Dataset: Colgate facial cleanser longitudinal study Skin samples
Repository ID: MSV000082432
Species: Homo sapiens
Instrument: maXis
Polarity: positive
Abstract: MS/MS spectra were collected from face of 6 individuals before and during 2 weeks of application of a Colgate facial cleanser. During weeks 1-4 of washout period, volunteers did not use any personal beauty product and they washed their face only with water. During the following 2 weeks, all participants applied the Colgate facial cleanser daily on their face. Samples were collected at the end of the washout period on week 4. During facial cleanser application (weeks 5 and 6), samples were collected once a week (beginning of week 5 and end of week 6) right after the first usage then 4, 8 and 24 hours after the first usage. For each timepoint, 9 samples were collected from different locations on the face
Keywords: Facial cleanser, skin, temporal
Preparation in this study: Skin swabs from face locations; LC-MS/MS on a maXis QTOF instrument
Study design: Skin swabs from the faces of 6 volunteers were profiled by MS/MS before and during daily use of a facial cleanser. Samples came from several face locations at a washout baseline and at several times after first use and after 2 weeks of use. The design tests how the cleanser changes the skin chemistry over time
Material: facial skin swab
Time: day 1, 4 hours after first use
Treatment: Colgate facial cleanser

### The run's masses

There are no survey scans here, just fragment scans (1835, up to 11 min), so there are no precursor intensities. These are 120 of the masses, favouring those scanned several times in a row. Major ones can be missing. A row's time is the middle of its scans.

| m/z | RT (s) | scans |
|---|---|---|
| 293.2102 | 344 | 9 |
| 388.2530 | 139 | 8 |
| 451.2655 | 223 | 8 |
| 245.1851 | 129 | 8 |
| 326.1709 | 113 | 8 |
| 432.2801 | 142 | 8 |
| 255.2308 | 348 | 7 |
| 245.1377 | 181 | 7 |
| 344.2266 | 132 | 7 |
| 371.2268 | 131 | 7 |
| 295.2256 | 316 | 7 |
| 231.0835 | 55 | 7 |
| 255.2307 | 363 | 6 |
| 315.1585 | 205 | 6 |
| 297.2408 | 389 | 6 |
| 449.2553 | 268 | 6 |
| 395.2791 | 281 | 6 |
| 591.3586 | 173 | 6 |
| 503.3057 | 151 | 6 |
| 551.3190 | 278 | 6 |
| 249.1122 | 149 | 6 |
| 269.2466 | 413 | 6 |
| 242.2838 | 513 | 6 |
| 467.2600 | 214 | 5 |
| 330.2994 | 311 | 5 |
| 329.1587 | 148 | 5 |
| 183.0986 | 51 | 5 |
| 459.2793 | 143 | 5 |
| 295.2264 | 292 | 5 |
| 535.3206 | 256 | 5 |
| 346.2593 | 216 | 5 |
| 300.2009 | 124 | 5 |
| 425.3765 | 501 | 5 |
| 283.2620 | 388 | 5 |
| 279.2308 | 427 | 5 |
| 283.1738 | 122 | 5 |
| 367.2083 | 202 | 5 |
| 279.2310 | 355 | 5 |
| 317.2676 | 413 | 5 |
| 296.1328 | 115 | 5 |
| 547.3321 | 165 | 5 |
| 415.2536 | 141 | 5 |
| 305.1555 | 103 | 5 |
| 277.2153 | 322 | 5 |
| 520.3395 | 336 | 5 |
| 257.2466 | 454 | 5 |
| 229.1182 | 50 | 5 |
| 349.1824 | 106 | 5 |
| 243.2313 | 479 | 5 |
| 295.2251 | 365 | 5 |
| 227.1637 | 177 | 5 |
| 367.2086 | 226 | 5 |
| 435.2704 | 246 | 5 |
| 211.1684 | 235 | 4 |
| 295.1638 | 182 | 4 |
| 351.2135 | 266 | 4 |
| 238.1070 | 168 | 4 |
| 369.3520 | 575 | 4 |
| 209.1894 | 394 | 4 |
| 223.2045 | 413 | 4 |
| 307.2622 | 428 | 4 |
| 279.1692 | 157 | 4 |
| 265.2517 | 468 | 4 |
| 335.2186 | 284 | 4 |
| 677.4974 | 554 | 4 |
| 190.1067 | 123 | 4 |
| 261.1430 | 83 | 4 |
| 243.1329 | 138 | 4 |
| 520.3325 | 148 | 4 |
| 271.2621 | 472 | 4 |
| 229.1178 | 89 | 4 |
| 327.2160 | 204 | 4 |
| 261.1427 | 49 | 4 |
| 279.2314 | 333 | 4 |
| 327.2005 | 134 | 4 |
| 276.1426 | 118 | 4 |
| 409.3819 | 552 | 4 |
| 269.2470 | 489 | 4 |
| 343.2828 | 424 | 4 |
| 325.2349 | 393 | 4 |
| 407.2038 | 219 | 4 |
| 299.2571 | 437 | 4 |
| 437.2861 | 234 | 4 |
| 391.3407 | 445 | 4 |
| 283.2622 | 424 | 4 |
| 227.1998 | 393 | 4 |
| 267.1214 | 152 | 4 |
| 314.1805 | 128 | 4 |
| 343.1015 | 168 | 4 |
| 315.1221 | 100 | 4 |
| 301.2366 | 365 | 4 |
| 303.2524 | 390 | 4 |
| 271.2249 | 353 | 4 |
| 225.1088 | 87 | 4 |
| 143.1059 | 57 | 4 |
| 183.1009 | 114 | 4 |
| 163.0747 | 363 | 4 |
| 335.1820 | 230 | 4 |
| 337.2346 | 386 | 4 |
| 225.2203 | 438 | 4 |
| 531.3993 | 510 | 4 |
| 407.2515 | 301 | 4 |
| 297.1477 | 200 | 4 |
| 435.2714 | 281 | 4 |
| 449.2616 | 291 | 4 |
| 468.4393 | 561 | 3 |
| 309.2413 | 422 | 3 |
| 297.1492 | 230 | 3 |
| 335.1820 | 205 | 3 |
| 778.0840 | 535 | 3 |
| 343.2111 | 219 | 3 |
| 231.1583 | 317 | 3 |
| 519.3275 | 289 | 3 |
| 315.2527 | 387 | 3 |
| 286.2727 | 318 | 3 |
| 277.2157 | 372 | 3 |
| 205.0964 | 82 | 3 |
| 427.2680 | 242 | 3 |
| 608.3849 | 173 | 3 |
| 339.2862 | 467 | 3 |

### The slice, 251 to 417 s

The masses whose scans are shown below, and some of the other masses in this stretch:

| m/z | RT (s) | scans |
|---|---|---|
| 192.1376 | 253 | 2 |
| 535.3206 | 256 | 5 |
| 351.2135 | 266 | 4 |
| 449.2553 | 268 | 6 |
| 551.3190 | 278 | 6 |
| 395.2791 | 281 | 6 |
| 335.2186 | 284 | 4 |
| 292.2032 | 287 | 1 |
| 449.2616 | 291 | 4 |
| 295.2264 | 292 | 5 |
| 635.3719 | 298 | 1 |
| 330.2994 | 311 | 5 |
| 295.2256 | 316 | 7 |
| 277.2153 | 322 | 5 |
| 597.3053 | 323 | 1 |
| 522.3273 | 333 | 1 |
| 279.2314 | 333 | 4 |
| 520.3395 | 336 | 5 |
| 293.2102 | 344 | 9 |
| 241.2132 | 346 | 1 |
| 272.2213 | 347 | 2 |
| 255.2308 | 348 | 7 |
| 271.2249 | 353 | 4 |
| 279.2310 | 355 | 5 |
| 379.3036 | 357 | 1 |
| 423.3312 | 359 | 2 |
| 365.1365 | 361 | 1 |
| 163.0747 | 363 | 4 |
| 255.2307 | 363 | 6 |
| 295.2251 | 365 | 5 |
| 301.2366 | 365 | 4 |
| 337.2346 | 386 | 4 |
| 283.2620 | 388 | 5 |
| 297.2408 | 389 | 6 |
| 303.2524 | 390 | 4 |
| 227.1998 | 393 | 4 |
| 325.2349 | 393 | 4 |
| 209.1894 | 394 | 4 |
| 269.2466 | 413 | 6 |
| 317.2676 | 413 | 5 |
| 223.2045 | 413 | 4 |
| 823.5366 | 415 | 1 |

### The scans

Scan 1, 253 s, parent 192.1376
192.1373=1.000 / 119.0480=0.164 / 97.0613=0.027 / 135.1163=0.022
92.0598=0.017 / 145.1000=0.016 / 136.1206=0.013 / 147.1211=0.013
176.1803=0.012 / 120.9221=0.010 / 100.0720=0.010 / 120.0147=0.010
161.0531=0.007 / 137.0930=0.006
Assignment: Ion formula C12H18NO+; adduct and structure open.
Peak formulas, by exact mass: 119.0480 C8H7O+ (loss of C4H11N); 135.1163 C10H15+ (loss of C2H3NO); 145.1000 C11H13+ (loss of CH5NO); 192.1373 C12H18NO+ precursor

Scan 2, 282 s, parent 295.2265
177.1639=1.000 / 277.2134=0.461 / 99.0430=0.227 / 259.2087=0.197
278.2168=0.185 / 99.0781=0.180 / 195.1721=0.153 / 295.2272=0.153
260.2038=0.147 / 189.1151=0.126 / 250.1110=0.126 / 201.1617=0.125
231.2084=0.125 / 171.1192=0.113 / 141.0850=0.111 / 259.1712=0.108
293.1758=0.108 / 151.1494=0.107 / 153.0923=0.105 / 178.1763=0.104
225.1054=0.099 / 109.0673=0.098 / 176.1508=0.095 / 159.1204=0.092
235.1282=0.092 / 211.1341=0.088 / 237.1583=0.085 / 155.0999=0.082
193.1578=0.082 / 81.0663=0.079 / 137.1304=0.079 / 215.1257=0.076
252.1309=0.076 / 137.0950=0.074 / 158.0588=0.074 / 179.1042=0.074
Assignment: Ion formula C18H31O3+; adduct and structure open.
Peak formulas, by exact mass: 99.0430 C5H7O2+; 137.0950 C9H13O+; 177.1639 C13H21+; 193.1578 C13H21O+; 195.1721 C13H23O+; 201.1617 C15H21+; 231.2084 C17H27+ (loss of CH2O2 + H2O); 277.2134 C18H29O2+ (loss of H2O); 295.2272 C18H31O3+ precursor

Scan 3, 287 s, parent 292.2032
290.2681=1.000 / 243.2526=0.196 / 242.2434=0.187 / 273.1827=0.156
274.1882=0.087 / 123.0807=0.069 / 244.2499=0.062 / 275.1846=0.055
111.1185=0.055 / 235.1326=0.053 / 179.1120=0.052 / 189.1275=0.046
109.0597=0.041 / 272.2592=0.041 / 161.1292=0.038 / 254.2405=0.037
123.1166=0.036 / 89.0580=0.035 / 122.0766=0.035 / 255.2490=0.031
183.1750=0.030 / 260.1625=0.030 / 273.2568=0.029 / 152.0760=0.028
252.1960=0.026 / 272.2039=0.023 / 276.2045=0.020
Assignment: Tentative composition C21H26N+. This spectrum alone may not be enough to confirm it. Some main peaks are unassigned, so the spectrum may be mixed.

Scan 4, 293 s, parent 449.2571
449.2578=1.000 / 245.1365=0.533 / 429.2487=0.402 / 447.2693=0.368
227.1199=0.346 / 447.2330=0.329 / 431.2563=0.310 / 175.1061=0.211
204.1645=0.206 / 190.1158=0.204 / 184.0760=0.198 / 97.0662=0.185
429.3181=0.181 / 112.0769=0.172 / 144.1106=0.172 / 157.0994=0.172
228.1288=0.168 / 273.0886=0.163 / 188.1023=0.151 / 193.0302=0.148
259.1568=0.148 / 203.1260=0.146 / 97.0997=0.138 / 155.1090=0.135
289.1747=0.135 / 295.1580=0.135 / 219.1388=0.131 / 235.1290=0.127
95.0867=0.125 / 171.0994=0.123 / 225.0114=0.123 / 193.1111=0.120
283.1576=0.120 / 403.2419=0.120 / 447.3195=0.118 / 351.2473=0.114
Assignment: Precursor loses HF to 429.2487. By mass alone: 97.0997 C7H13+. Formula: undetermined. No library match.

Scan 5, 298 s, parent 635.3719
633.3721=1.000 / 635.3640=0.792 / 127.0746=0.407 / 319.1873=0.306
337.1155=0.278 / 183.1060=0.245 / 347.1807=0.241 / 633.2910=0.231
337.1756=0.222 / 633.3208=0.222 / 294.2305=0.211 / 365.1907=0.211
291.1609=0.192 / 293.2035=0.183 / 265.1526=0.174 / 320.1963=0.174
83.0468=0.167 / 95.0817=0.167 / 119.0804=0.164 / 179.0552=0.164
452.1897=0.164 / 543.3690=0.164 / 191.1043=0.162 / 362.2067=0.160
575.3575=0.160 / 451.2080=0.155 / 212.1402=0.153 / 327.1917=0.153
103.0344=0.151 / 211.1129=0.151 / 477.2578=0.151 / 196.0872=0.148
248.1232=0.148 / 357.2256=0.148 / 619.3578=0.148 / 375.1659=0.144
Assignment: By mass alone: 119.0804 C4H11N2O2+. Formula: undetermined. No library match.

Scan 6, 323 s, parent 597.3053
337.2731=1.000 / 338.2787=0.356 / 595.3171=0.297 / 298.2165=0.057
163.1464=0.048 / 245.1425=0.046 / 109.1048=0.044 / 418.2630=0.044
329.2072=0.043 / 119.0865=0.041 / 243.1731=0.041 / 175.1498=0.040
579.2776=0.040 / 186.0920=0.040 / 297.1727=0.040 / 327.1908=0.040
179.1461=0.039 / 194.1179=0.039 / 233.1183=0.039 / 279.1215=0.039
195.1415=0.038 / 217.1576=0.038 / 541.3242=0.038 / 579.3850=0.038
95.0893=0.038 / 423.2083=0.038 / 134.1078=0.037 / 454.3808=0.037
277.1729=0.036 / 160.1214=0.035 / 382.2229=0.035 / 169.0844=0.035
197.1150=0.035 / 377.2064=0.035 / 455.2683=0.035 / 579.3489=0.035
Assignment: Tentatively the lipid LPI 18:2 (C27H49O12P, [M+H]+).
Peak formulas, by exact mass: 163.1464 C12H19+; 243.1731 C17H23O+; 329.2072 C14H34O6P+; 337.2731 C21H37O3+

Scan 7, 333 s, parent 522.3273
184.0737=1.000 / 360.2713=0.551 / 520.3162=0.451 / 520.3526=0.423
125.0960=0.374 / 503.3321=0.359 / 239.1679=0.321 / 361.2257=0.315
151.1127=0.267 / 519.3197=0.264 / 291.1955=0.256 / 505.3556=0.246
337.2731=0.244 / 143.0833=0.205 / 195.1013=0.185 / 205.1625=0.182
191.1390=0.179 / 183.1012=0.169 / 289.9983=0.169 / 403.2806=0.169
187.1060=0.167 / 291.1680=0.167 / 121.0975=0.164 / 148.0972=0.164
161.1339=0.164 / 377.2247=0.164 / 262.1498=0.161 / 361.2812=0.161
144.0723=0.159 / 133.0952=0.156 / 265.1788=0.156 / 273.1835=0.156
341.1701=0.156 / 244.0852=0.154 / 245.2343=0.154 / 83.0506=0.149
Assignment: Precursor loses C6H10O5 to 360.2713. By mass alone: 133.0952 C5H13N2O2+. Formula: undetermined. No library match.

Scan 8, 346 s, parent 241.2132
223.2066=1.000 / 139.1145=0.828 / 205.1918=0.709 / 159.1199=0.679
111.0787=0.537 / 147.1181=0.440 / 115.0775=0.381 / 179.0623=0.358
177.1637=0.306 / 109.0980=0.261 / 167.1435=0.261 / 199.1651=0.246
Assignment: Precursor loses 2 H2O to 205.1918, C3H6 to 199.1651. Formula: undetermined. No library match.

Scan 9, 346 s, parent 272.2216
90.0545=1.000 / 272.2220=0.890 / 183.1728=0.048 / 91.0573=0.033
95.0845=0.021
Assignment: Ion formula C15H30NO3+; adduct and structure open. Likely class: Carboxylic acids and derivatives. This scan alone may not settle the call.
Peak formulas, by exact mass: 90.0545 C3H8NO2+; 183.1728 C12H23O+ (loss of C3H7NO2); 272.2220 C15H30NO3+ precursor

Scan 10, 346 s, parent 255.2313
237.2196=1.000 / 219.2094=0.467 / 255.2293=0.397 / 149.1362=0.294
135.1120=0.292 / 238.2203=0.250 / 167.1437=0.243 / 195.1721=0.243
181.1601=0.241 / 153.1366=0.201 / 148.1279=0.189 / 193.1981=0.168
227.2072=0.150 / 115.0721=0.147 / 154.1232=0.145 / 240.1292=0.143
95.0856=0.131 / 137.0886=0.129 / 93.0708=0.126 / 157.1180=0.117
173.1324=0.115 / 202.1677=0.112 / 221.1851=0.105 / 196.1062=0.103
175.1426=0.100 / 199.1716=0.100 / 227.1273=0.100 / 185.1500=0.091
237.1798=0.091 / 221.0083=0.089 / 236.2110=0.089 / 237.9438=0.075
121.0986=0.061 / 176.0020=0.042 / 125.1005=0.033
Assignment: Likely formula C16H30O2 ([M+H]+, ion C16H31O2+).

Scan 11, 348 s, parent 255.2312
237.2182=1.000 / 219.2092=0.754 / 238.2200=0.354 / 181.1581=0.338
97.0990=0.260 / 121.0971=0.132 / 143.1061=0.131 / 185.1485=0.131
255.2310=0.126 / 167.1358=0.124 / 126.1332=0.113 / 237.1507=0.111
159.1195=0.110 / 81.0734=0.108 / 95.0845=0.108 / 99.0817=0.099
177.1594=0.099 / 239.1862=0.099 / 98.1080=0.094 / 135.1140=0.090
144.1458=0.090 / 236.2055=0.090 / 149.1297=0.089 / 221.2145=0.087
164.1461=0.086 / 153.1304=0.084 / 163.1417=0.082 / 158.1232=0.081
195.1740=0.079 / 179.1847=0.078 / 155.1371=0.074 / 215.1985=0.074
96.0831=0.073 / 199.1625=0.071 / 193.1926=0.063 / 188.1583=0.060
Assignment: Likely formula C16H30O2 ([M+H]+, ion C16H31O2+). Likely class: Lactones.
Peak formulas, by exact mass: 95.0845 C7H11+; 143.1061 C8H15O2+; 181.1581 C12H21O+ (loss of C4H10O); 193.1926 C14H25+ (loss of C2H6O2); 195.1740 C13H23O+ (loss of C3H8O); 215.1985 C13H27O2+ (loss of C3H4); 219.2092 C16H27+ (loss of 2 H2O); 237.2182 C16H29O+ (loss of H2O); 255.2310 C16H31O2+ precursor

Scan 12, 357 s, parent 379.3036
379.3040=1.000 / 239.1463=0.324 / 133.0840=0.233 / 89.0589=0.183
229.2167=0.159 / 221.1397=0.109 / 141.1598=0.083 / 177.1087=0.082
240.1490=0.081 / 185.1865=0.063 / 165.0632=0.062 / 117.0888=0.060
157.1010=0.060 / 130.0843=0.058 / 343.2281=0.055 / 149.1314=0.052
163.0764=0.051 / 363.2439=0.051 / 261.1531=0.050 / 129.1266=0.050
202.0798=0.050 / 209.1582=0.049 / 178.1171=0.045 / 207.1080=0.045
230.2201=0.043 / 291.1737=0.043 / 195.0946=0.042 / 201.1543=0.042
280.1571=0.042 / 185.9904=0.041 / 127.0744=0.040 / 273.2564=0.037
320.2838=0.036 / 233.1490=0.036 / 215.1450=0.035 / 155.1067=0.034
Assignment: Ion formula C20H43O6+; adduct and structure open. This scan alone may not settle the call.

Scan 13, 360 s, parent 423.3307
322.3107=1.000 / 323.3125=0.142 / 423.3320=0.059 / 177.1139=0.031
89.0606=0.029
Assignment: Tentative composition C22H47O7+. This scan alone may not settle the call.

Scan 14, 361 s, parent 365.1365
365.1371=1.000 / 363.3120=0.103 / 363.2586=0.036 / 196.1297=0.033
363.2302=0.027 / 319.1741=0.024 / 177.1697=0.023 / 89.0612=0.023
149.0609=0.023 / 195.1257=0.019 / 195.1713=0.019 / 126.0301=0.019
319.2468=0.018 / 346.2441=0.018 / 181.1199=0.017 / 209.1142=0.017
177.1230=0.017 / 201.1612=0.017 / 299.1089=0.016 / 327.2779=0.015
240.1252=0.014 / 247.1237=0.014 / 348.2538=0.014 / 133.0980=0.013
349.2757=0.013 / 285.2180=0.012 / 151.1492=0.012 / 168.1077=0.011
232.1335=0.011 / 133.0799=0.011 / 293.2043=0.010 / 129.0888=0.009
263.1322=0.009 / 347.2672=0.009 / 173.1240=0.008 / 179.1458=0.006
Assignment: Tentative composition C20H22NaO5+. This ion alone may not settle the call.

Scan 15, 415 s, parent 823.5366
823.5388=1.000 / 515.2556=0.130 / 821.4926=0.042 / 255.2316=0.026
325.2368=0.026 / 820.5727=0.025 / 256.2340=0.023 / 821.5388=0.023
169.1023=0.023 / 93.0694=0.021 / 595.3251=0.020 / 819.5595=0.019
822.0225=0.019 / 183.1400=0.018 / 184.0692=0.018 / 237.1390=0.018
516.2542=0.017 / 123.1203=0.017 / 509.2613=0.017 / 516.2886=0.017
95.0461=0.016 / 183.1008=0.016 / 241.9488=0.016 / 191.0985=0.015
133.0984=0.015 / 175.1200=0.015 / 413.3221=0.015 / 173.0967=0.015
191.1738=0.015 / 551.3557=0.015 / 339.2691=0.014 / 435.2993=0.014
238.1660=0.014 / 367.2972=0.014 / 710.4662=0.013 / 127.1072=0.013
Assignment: Tentative composition C40H80NaO15+. This ion alone may not settle the call.

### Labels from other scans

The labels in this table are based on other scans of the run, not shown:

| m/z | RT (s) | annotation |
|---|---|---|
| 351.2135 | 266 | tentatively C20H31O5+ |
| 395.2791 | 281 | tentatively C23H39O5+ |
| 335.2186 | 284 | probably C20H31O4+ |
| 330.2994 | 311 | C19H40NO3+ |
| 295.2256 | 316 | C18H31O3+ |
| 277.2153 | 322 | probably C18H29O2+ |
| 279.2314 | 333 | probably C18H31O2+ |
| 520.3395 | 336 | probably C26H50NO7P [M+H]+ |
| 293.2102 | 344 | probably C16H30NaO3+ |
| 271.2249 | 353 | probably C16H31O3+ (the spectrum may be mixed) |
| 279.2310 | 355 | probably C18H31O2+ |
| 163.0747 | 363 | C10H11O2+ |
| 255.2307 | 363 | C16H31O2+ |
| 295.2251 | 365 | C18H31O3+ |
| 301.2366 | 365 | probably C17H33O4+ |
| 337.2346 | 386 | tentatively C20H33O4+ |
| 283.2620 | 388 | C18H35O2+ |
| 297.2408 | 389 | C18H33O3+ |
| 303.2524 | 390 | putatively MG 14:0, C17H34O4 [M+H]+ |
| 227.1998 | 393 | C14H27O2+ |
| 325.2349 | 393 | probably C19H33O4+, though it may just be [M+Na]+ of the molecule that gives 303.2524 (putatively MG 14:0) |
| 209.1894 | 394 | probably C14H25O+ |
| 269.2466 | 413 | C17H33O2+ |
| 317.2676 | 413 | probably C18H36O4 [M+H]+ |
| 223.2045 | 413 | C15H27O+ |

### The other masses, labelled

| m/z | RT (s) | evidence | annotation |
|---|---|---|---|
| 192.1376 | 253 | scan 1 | C12H18NO+ |
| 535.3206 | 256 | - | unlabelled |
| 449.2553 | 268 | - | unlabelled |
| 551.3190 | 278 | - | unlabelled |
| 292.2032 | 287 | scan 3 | tentatively C21H26N+ (the spectrum may be mixed) |
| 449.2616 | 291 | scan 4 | unlabelled |
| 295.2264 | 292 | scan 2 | C18H31O3+ |
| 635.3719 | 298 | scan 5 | unlabelled |
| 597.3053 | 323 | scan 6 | tentatively LPI 18:2, C27H49O12P [M+H]+ |
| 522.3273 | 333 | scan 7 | unlabelled |
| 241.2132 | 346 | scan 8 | unlabelled |
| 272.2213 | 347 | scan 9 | probably C15H30NO3+ |
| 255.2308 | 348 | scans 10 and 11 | probably C16H30O2 [M+H]+ |
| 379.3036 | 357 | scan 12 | probably C20H43O6+ |
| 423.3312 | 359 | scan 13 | tentatively C22H47O7+ |
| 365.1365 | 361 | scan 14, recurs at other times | tentatively C20H22NaO5+ (perhaps background, or a peak's tail) |
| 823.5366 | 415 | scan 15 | tentatively C40H80NaO15+ |